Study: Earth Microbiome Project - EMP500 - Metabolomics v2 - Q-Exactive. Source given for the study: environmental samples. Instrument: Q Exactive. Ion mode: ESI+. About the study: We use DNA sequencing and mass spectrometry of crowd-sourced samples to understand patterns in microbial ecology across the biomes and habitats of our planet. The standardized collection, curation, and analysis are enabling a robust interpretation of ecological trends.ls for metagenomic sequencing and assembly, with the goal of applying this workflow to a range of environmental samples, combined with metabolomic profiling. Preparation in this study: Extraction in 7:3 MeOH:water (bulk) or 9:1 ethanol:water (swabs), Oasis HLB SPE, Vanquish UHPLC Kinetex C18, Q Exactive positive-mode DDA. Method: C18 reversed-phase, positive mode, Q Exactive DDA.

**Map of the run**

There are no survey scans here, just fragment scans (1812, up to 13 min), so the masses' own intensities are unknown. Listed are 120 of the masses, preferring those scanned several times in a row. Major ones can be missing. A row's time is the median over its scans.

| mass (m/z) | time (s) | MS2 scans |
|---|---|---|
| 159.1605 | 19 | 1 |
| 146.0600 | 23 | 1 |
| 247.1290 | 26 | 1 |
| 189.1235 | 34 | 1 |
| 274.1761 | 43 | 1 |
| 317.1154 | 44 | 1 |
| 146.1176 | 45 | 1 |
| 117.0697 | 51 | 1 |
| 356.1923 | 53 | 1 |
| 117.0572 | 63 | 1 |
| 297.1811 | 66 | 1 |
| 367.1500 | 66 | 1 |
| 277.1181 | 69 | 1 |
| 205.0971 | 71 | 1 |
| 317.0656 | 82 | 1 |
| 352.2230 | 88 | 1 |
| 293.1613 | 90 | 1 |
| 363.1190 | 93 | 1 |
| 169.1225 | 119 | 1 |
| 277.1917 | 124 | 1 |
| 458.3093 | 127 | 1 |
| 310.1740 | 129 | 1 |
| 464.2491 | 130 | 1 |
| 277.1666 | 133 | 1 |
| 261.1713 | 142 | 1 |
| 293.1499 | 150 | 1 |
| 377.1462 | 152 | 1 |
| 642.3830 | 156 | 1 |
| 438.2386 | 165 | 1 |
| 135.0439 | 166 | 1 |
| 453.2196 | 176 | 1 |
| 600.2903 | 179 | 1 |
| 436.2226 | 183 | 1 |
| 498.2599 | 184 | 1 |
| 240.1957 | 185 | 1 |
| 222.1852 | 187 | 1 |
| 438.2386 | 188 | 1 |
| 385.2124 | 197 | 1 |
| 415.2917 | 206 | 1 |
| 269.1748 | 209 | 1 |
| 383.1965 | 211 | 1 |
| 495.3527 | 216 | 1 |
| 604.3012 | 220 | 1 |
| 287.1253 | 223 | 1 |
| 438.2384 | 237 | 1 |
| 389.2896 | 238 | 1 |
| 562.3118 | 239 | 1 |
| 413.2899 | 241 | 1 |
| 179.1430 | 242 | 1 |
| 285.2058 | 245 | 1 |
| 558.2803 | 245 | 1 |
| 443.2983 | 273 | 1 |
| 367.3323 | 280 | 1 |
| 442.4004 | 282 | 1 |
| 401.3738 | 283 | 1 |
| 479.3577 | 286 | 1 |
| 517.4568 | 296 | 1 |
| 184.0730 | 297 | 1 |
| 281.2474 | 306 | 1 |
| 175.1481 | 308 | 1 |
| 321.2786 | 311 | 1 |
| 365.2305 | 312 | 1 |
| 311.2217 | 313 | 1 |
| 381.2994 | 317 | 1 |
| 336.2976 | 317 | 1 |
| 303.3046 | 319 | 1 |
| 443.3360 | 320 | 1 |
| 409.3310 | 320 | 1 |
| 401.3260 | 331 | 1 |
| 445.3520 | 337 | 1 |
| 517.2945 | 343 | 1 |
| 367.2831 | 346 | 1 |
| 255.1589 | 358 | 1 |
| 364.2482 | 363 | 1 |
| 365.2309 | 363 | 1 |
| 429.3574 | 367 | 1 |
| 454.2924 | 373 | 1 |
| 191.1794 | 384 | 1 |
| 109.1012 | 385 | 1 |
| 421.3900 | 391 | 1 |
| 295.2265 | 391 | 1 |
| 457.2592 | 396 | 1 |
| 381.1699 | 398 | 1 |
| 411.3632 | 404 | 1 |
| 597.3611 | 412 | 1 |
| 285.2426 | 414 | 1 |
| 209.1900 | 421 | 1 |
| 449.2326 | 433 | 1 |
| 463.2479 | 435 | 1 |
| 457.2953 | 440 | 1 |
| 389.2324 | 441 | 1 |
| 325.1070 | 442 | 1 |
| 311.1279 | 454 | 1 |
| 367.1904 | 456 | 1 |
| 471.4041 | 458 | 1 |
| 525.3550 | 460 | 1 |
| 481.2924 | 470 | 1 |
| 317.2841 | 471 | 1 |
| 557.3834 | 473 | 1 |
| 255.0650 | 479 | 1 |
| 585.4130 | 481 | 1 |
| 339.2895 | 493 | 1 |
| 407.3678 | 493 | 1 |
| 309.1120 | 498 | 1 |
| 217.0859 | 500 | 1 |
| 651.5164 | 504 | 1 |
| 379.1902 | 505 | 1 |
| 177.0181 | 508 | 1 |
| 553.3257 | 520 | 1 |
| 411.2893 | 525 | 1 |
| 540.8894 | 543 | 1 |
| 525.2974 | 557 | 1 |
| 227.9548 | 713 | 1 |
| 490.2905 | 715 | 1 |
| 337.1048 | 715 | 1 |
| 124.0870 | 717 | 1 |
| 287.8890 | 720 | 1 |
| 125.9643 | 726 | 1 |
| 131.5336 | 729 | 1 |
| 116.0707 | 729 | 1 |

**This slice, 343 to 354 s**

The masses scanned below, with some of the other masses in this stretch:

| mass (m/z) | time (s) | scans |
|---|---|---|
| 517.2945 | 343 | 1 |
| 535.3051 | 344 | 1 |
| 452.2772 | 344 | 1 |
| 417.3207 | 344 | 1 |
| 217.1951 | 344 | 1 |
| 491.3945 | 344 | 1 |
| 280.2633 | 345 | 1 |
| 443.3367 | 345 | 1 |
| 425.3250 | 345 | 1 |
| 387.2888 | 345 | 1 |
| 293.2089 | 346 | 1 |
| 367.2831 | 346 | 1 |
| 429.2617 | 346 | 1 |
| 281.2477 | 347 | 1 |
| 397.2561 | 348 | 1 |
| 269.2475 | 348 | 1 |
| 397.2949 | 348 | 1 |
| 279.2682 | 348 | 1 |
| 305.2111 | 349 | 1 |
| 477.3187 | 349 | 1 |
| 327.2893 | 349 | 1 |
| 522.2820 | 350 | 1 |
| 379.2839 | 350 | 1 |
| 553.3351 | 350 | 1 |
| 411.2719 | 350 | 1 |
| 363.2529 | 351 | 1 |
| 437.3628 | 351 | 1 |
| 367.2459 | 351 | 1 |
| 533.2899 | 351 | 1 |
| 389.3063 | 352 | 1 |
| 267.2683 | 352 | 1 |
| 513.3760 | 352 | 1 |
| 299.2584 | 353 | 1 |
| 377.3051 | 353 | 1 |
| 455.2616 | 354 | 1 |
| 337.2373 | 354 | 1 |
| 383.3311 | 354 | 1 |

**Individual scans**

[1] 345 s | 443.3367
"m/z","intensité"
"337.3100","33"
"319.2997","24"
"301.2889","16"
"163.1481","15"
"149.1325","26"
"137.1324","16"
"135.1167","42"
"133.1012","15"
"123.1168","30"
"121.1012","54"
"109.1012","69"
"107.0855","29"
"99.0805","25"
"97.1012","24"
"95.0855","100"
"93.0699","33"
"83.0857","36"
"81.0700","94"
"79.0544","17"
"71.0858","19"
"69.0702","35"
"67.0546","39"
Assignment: Best formula C25H46O6 as [M+H]+; not identified further.
Annotated peaks: 67.0546 C5H7+ | 69.0702 C5H9+ | 71.0858 C5H11+ | 79.0544 C6H7+ | 81.0700 C6H9+ | 83.0857 C6H11+ | 93.0699 C7H9+ | 95.0855 C7H11+ | 97.1012 C7H13+ | 99.0805 C6H11O+ | 107.0855 C8H11+ | 109.1012 C8H13+ | 137.1324 C10H17+ | 149.1325 C11H17+ | 163.1481 C12H19+ | 301.2889 C22H37+ | 319.2997 C22H39O+ | 337.3100 C22H41O2+

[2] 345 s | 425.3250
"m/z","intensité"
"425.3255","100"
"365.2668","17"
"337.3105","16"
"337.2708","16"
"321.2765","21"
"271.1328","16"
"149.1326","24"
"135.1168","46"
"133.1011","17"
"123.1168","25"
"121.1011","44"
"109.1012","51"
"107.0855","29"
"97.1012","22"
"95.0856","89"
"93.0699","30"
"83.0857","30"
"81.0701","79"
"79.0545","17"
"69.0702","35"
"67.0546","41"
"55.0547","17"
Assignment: Elutes with scan 1, and the two masses fit one molecule, C25H46O6, as [M+H]+ there and [M+H-H2O]+ here. From this scan alone: Best ion formula, uncertain: C28H42NO2+. The selected precursor is its M+1 isotope peak. (p = 0.51)

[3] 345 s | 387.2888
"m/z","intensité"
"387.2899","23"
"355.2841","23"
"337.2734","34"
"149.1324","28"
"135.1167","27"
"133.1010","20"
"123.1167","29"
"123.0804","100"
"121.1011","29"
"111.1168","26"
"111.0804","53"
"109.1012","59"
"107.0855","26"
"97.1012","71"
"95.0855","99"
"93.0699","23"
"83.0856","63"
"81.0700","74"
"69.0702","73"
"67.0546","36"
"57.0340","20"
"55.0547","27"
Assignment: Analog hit: MG 16:1 | [M+H-H2O]+ | delta +76.0313 | +C6H4. That gives C25H39O3+. The formula is firmer than the structure.
Annotated peaks: 55.0547 C4H7+ | 57.0340 C3H5O+ | 67.0546 C5H7+ | 69.0702 C5H9+ | 81.0700 C6H9+ | 83.0856 C6H11+ | 93.0699 C7H9+ | 95.0855 C7H11+ | 97.1012 C7H13+ | 107.0855 C8H11+ | 109.1012 C8H13+ | 111.0804 C7H11O+ | 111.1168 C8H15+ | 123.0804 C8H11O+ | 149.1324 C11H17+ | 387.2899 C25H39O3+ (precursor)

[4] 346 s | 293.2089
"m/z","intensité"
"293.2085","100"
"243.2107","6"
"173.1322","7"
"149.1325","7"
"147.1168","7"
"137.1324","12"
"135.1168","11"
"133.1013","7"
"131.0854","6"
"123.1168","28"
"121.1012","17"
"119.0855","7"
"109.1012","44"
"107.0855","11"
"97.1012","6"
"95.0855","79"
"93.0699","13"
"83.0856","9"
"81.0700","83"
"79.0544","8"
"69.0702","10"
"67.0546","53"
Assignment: Best formula C16H30O3 as [M+Na]+; not identified further.
Annotated peaks: 67.0546 C5H7+ | 69.0702 C5H9+ | 79.0544 C6H7+ | 81.0700 C6H9+ | 83.0856 C6H11+ | 93.0699 C7H9+ | 95.0855 C7H11+ | 97.1012 C7H13+ | 107.0855 C8H11+ | 109.1012 C8H13+ | 119.0855 C9H11+ | 131.0854 C10H11+ | 137.1324 C10H17+ | 147.1168 C11H15+ | 149.1325 C11H17+ | 173.1322 C13H17+ | 293.2085 C16H30NaO3+ (precursor)

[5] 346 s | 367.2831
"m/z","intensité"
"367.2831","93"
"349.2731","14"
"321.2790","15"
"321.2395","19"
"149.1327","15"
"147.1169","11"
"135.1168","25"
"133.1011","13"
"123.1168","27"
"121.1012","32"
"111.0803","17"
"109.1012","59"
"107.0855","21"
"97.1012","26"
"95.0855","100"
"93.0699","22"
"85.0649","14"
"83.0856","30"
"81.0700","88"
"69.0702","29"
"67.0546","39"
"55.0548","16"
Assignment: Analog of FA 18:2;O; mass difference +70.0419, +C4H6O. Ion C22H39O4+, neutral C22H38O4. Treat the relationship as a lead only.
Annotated peaks: 55.0548 C4H7+ | 67.0546 C5H7+ | 69.0702 C5H9+ | 81.0700 C6H9+ | 83.0856 C6H11+ | 85.0649 C5H9O+ | 93.0699 C7H9+ | 95.0855 C7H11+ | 97.1012 C7H13+ | 107.0855 C8H11+ | 109.1012 C8H13+ | 111.0803 C7H11O+ | 147.1169 C11H15+ | 149.1327 C11H17+ | 349.2731 C22H37O3+ | 367.2831 C22H39O4+ (precursor)

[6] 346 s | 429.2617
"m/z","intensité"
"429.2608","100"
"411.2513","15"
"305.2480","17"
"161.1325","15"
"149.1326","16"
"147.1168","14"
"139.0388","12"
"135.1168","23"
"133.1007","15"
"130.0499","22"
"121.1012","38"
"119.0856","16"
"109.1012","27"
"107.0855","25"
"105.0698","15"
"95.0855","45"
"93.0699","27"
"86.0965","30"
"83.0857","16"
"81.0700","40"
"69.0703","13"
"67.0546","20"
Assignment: Mass differences fit H2O to 411.2513. Low-mass fragments fit 161.1325 C12H17+, 149.1326 C11H17+, 147.1168 C11H15+, 139.0388 C7H7O3+, 130.0499 C5H8NO3+, 119.0856 C9H11+, 109.1012 C8H13+, 107.0855 C8H11+, 105.0698 C8H9+, 95.0855 C7H11+, 93.0699 C7H9+, 86.0965 C5H12N+, 83.0857 C6H11+, 81.0700 C6H9+, 69.0703 C5H9+, 67.0546 C5H7+. Commonly read as 86.0965 (leucine or isoleucine immonium), though other structures fit.

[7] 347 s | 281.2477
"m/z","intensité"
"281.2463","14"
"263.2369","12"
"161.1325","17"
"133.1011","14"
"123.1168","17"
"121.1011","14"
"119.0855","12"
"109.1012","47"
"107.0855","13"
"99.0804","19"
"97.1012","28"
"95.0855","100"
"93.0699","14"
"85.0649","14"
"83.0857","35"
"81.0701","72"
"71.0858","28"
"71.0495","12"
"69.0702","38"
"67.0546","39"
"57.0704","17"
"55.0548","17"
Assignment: A weak lead: FA 18:1;O, C18H34O3, [M+H-H2O]+. (p = 0.56).
Annotated peaks: 55.0548 C4H7+ | 57.0704 C4H9+ | 67.0546 C5H7+ | 69.0702 C5H9+ | 71.0495 C4H7O+ | 71.0858 C5H11+ | 81.0701 C6H9+ | 83.0857 C6H11+ | 85.0649 C5H9O+ | 93.0699 C7H9+ | 95.0855 C7H11+ | 97.1012 C7H13+ | 99.0804 C6H11O+ | 107.0855 C8H11+ | 109.1012 C8H13+ | 119.0855 C9H11+ | 263.2369 C18H31O+ | 281.2463 C18H33O2+ (precursor)

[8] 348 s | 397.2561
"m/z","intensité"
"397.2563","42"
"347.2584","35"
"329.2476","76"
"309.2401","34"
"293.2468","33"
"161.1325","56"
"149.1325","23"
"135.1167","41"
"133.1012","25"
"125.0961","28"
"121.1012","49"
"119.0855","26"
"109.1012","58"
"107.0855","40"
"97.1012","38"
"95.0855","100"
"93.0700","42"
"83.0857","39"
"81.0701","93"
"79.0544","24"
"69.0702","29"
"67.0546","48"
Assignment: Best ion formula, uncertain: C20H38NaO6+. This ion alone may not settle the call. (p = 0.84).
Annotated peaks: 67.0546 C5H7+ | 69.0702 C5H9+ | 79.0544 C6H7+ | 81.0701 C6H9+ | 83.0857 C6H11+ | 93.0700 C7H9+ | 95.0855 C7H11+ | 97.1012 C7H13+ | 107.0855 C8H11+ | 109.1012 C8H13+ | 119.0855 C9H11+ | 125.0961 C8H13O+ | 149.1325 C11H17+ | 161.1325 C12H17+ | 293.2468 C19H33O2+ | 309.2401 C17H34NaO3+ | 397.2563 C20H38NaO6+ (precursor)

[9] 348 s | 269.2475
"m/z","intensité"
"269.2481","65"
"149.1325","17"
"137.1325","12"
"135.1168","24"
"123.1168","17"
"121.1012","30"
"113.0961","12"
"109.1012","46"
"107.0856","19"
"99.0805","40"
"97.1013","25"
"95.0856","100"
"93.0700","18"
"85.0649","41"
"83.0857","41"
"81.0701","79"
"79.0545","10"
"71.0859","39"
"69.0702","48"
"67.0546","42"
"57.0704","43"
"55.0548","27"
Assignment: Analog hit: FA 18:1 | [M+H]+ | delta -14.0157 | -CH2. Formula C17H32O2, [M+H]+. Most simply one CH2 fewer (demethylated form or lower homolog), position undetermined. The link is tentative.
Annotated peaks: 55.0548 C4H7+ | 57.0704 C4H9+ | 67.0546 C5H7+ | 69.0702 C5H9+ | 71.0859 C5H11+ | 79.0545 C6H7+ | 81.0701 C6H9+ | 83.0857 C6H11+ | 85.0649 C5H9O+ | 93.0700 C7H9+ | 95.0856 C7H11+ | 97.1013 C7H13+ | 99.0805 C6H11O+ | 107.0856 C8H11+ | 109.1012 C8H13+ | 113.0961 C7H13O+ | 137.1325 C10H17+ | 269.2481 C17H33O2+ (precursor)

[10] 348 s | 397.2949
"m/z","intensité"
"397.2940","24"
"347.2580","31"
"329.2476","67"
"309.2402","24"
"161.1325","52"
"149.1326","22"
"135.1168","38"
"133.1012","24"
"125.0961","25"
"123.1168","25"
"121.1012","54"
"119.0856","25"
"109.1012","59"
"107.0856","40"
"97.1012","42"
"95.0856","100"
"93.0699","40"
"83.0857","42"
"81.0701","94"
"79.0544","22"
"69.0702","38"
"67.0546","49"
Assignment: Best ion formula, uncertain: C23H41O5+.
Annotated peaks: 67.0546 C5H7+ | 69.0702 C5H9+ | 79.0544 C6H7+ | 81.0701 C6H9+ | 83.0857 C6H11+ | 93.0699 C7H9+ | 95.0856 C7H11+ | 97.1012 C7H13+ | 107.0856 C8H11+ | 109.1012 C8H13+ | 119.0856 C9H11+ | 125.0961 C8H13O+ | 149.1326 C11H17+ | 161.1325 C12H17+ | 329.2476 C22H33O2+ | 347.2580 C22H35O3+ | 397.2940 C23H41O5+ (precursor)

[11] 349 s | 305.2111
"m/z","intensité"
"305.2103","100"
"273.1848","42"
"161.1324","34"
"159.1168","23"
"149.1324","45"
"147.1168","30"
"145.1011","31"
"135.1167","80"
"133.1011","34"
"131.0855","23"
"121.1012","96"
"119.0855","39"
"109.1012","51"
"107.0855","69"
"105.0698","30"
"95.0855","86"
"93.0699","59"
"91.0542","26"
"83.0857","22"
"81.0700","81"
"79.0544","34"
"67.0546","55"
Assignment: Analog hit: FA 18:3;O | [M+H-H2O]+ | delta +27.9949 | +CO. Ion formula C19H29O3+. The scaffold is a hypothesis.
Annotated peaks: 67.0546 C5H7+ | 79.0544 C6H7+ | 81.0700 C6H9+ | 83.0857 C6H11+ | 91.0542 C7H7+ | 93.0699 C7H9+ | 95.0855 C7H11+ | 105.0698 C8H9+ | 107.0855 C8H11+ | 109.1012 C8H13+ | 119.0855 C9H11+ | 131.0855 C10H11+ | 145.1011 C11H13+ | 147.1168 C11H15+ | 149.1324 C11H17+ | 159.1168 C12H15+ | 161.1324 C12H17+ | 305.2103 C19H29O3+ (precursor)

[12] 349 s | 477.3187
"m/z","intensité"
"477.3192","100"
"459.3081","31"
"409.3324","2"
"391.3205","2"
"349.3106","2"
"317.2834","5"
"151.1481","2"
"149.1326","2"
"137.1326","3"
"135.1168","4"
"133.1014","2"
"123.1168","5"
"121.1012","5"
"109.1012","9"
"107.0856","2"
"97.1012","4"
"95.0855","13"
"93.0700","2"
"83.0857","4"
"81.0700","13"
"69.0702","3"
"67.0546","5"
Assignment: Best ion formula, uncertain: C26H46NaO6+. (p = 0.61).
Annotated peaks: 67.0546 C5H7+ | 69.0702 C5H9+ | 81.0700 C6H9+ | 83.0857 C6H11+ | 93.0700 C7H9+ | 95.0855 C7H11+ | 97.1012 C7H13+ | 107.0856 C8H11+ | 109.1012 C8H13+ | 137.1326 C10H17+ | 149.1326 C11H17+ | 151.1481 C11H19+ | 317.2834 C22H37O+ | 349.3106 C23H41O2+ | 391.3205 C25H43O3+ | 409.3324 C25H45O4+ | 459.3081 C26H44NaO5+ | 477.3192 C26H46NaO6+ (precursor)

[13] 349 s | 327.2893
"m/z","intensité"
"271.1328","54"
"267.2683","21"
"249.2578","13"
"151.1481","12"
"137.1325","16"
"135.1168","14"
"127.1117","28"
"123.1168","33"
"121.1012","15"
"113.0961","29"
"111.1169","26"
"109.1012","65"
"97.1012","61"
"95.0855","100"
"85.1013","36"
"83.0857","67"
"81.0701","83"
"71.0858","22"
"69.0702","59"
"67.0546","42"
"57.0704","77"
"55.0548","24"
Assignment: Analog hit: MG 16:1 | [M+H-H2O]+ | delta +16.0313 | +CH4. Ion formula C20H39O3+. The scaffold is a hypothesis.
Annotated peaks: 55.0548 C4H7+ | 57.0704 C4H9+ | 67.0546 C5H7+ | 69.0702 C5H9+ | 71.0858 C5H11+ | 81.0701 C6H9+ | 83.0857 C6H11+ | 85.1013 C6H13+ | 95.0855 C7H11+ | 97.1012 C7H13+ | 109.1012 C8H13+ | 111.1169 C8H15+ | 113.0961 C7H13O+ | 127.1117 C8H15O+ | 137.1325 C10H17+ | 151.1481 C11H19+

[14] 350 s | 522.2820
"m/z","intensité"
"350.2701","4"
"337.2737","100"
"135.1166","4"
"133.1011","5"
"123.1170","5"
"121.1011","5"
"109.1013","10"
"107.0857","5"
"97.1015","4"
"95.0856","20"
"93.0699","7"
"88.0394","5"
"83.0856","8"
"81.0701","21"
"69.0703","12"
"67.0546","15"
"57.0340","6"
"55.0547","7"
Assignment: Ion formula C24H45NO9P+; adduct and structure open. (p = 0.99). Likely class: Glycerophospholipids.
Annotated peaks: 55.0547 C4H7+ | 57.0340 C3H5O+ | 67.0546 C5H7+ | 69.0703 C5H9+ | 81.0701 C6H9+ | 83.0856 C6H11+ | 88.0394 C3H6NO2+ | 93.0699 C7H9+ | 95.0856 C7H11+ | 97.1015 C7H13+ | 107.0857 C8H11+ | 109.1013 C8H13+ | 337.2737 C21H37O3+ | 350.2701 C21H36NO3+

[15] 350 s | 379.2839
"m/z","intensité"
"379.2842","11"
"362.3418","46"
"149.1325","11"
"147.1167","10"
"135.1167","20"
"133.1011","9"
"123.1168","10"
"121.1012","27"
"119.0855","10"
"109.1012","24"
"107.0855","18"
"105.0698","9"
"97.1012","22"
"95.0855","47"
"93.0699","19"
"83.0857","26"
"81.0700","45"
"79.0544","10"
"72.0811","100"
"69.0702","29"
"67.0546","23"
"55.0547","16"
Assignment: Ion formula C23H39O4+; adduct and structure open. (p = 1.00).
Annotated peaks: 55.0547 C4H7+ | 67.0546 C5H7+ | 69.0702 C5H9+ | 79.0544 C6H7+ | 81.0700 C6H9+ | 83.0857 C6H11+ | 93.0699 C7H9+ | 95.0855 C7H11+ | 97.1012 C7H13+ | 105.0698 C8H9+ | 107.0855 C8H11+ | 109.1012 C8H13+ | 119.0855 C9H11+ | 147.1167 C11H15+ | 149.1325 C11H17+ | 379.2842 C23H39O4+ (precursor)

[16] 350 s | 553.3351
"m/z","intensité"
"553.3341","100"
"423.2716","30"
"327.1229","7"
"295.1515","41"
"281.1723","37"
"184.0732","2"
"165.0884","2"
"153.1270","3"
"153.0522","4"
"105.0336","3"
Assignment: Likely formula C28H50O9 ([M+Na]+, ion C28H50NaO9+). (p = 0.98).
Annotated peaks: 105.0336 C7H5O+ | 153.0522 C6H10NaO3+ | 153.1270 C10H17O+ | 165.0884 C8H14NaO2+ | 281.1723 C14H26NaO4+ | 295.1515 C14H24NaO5+ | 423.2716 C22H40NaO6+ | 553.3341 C28H50NaO9+ (precursor)

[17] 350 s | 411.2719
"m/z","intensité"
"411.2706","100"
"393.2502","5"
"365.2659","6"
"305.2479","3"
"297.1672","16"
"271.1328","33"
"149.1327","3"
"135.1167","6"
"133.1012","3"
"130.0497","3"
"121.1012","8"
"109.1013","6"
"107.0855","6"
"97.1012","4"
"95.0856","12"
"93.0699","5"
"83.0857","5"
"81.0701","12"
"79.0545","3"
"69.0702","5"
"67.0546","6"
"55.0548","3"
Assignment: Mass differences fit CH2O2 to 365.2659. Low-mass fragments fit 149.1327 C11H17+, 130.0497 C5H8NO3+, 109.1013 C8H13+, 107.0855 C8H11+, 97.1012 C7H13+, 95.0856 C7H11+, 93.0699 C7H9+, 83.0857 C6H11+, 81.0701 C6H9+, 79.0545 C6H7+, 69.0702 C5H9+, 67.0546 C5H7+.

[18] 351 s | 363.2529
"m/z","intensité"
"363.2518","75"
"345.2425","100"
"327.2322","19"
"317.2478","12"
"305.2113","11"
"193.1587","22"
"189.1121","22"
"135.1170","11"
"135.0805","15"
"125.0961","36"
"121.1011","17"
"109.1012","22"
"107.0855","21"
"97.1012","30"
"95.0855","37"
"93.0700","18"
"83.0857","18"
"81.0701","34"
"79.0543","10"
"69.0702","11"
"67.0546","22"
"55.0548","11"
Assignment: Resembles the [M+H-2H2O]+ spectrum of FA 18:2;O3 (m/z 293.2111); the precursor differs by +C4H6O. Ion formula C22H35O4+. Treat the relationship as a lead only.
Annotated peaks: 55.0548 C4H7+ | 67.0546 C5H7+ | 69.0702 C5H9+ | 79.0543 C6H7+ | 81.0701 C6H9+ | 83.0857 C6H11+ | 93.0700 C7H9+ | 95.0855 C7H11+ | 97.1012 C7H13+ | 107.0855 C8H11+ | 109.1012 C8H13+ | 125.0961 C8H13O+ | 135.0805 C9H11O+ | 189.1121 C9H17O4+ | 193.1587 C13H21O+ | 317.2478 C21H33O2+ | 327.2322 C22H31O2+ | 345.2425 C22H33O3+ | 363.2518 C22H35O4+ (precursor)

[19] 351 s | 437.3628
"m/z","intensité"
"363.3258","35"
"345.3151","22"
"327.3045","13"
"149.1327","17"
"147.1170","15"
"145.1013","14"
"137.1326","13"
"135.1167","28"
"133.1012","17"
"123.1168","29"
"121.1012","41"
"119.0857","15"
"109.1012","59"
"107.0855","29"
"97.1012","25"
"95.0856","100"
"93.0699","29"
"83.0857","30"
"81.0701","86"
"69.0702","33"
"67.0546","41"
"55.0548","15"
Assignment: A weak lead: MG 24:3, C27H48O4, [M+H]+. (p = 0.70).
Annotated peaks: 55.0548 C4H7+ | 67.0546 C5H7+ | 69.0702 C5H9+ | 81.0701 C6H9+ | 83.0857 C6H11+ | 93.0699 C7H9+ | 95.0856 C7H11+ | 97.1012 C7H13+ | 107.0855 C8H11+ | 109.1012 C8H13+ | 119.0857 C9H11+ | 137.1326 C10H17+ | 145.1013 C11H13+ | 147.1170 C11H15+ | 149.1327 C11H17+ | 327.3045 C24H39+ | 345.3151 C24H41O+ | 363.3258 C24H43O2+

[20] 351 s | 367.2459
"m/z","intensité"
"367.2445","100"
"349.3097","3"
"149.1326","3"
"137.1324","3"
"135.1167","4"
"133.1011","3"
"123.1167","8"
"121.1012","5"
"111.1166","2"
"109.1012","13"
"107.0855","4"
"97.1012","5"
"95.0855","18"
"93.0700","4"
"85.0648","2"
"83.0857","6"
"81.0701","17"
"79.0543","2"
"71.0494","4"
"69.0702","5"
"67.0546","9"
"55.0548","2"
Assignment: Best ion formula, uncertain: C19H36NaO5+. (p = 0.54).
Annotated peaks: 55.0548 C4H7+ | 67.0546 C5H7+ | 69.0702 C5H9+ | 71.0494 C4H7O+ | 79.0543 C6H7+ | 81.0701 C6H9+ | 83.0857 C6H11+ | 85.0648 C5H9O+ | 93.0700 C7H9+ | 95.0855 C7H11+ | 97.1012 C7H13+ | 107.0855 C8H11+ | 109.1012 C8H13+ | 111.1166 C8H15+ | 137.1324 C10H17+ | 149.1326 C11H17+ | 367.2445 C19H36NaO5+ (precursor)

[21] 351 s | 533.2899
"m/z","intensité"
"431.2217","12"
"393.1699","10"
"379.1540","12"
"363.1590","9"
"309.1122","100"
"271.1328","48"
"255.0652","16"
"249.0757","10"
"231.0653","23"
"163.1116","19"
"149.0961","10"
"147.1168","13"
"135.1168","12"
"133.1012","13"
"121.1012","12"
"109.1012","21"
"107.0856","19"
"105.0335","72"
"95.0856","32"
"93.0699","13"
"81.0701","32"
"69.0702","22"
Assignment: Ion formula C33H41O6+; adduct and structure open. (p = 0.99).
Annotated peaks: 69.0702 C5H9+ | 81.0701 C6H9+ | 93.0699 C7H9+ | 95.0856 C7H11+ | 105.0335 C7H5O+ | 107.0856 C8H11+ | 109.1012 C8H13+ | 147.1168 C11H15+ | 149.0961 C10H13O+ | 163.1116 C11H15O+ | 231.0653 C13H11O4+ | 249.0757 C13H13O5+ | 255.0652 C15H11O4+ | 271.1328 C17H19O3+ | 309.1122 C19H17O4+ | 363.1590 C23H23O4+ | 379.1540 C23H23O5+ | 393.1699 C24H25O5+ | 431.2217 C28H31O4+

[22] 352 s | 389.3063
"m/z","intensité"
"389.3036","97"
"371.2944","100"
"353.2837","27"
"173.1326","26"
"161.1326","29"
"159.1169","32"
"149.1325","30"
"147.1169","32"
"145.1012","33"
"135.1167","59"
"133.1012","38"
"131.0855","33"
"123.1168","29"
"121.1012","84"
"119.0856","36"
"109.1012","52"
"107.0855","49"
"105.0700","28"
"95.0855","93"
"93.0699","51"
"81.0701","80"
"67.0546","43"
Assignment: Ion formula C25H41O3+; adduct and structure open. (p = 1.00).
Annotated peaks: 67.0546 C5H7+ | 81.0701 C6H9+ | 93.0699 C7H9+ | 95.0855 C7H11+ | 105.0700 C8H9+ | 107.0855 C8H11+ | 109.1012 C8H13+ | 119.0856 C9H11+ | 131.0855 C10H11+ | 145.1012 C11H13+ | 147.1169 C11H15+ | 149.1325 C11H17+ | 159.1169 C12H15+ | 161.1326 C12H17+ | 173.1326 C13H17+ | 353.2837 C25H37O+ | 371.2944 C25H39O2+ | 389.3036 C25H41O3+ (precursor)

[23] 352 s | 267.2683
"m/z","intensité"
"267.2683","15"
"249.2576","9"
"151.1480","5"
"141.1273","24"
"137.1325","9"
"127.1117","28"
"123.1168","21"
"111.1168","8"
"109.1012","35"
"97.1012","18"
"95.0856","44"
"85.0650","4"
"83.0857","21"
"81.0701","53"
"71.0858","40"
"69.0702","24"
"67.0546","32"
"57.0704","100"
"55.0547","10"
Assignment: Ion formula C18H35O+; adduct and structure open. (p = 1.00). Likely class: Fatty Acyls.
Annotated peaks: 55.0547 C4H7+ | 57.0704 C4H9+ | 67.0546 C5H7+ | 69.0702 C5H9+ | 71.0858 C5H11+ | 81.0701 C6H9+ | 83.0857 C6H11+ | 85.0650 C5H9O+ | 95.0856 C7H11+ | 97.1012 C7H13+ | 109.1012 C8H13+ | 111.1168 C8H15+ | 127.1117 C8H15O+ | 137.1325 C10H17+ | 141.1273 C9H17O+ | 151.1480 C11H19+ | 249.2576 C18H33+ | 267.2683 C18H35O+ (precursor)

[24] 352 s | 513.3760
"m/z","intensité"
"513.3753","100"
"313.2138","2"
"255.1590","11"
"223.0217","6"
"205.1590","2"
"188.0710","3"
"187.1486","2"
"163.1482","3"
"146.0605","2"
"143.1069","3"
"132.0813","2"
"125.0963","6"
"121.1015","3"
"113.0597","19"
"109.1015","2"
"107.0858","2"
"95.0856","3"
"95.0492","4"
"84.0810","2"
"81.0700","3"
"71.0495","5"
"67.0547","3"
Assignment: Low-mass fragments fit 163.1482 C12H19+, 143.1069 C8H15O2+, 132.0813 C9H10N+, 125.0963 C8H13O+, 113.0597 C6H9O2+, 109.1015 C8H13+, 107.0858 C8H11+, 95.0856 C7H11+, 95.0492 C6H7O+, 84.0810 C5H10N+, 81.0700 C6H9+, 71.0495 C4H7O+, 67.0547 C5H7+.

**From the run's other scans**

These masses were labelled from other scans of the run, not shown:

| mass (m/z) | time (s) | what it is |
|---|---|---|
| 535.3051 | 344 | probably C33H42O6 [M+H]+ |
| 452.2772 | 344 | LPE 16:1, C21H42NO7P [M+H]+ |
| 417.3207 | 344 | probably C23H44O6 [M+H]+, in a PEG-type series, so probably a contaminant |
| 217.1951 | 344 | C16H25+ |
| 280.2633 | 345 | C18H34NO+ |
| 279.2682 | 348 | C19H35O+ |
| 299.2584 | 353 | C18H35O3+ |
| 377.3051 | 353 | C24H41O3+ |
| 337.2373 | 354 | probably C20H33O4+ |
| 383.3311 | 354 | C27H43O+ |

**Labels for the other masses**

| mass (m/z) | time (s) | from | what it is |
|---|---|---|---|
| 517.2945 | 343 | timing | probably [M+H-H2O]+ of the molecule that gives 535.3051 (C33H42O6) |
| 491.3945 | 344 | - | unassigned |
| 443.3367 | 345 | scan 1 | probably C25H46O6 [M+H]+ |
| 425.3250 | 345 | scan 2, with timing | probably [M+H-H2O]+ of the molecule that gives 443.3367 (C25H46O6) |
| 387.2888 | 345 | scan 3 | C25H39O3+ |
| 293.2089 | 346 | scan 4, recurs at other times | probably C16H30O3 [M+Na]+ (perhaps background, or a peak's tail) |
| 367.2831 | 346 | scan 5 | C22H39O4+ |
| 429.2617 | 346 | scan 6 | unassigned |
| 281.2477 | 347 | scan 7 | tentatively FA 18:1;O, C18H34O3 [M+H-H2O]+ |
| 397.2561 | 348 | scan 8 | tentatively C20H38NaO6+ |
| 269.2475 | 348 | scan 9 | probably C17H32O2 [M+H]+ |
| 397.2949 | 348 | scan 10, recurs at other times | tentatively C23H41O5+ (perhaps background, or a peak's tail) |
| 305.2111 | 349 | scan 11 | C19H29O3+ |
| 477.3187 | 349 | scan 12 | tentatively C26H46NaO6+ |
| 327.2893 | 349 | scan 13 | C20H39O3+ |
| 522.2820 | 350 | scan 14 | C24H45NO9P+ |
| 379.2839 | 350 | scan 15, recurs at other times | C23H39O4+ (perhaps background, or a peak's tail) |
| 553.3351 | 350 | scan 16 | probably C28H50O9 [M+Na]+ |
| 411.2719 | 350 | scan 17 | unassigned |
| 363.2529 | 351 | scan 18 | C22H35O4+ |
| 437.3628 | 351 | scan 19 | tentatively MG 24:3, C27H48O4 [M+H]+ |
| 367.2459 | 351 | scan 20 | tentatively C19H36NaO5+ |
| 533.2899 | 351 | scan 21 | C33H41O6+ |
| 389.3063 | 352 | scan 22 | C25H41O3+ |
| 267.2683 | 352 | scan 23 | C18H35O+ |
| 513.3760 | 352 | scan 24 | unassigned |
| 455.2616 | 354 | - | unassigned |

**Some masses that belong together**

- At 344 s, 2 masses probably come from one molecule, C33H42O6: 535.3051 [M+H]+ and 517.2945 [M+H-H2O]+.
- At 345 s, 2 masses probably come from one molecule, C25H46O6: 443.3367 [M+H]+ and 425.3250 [M+H-H2O]+.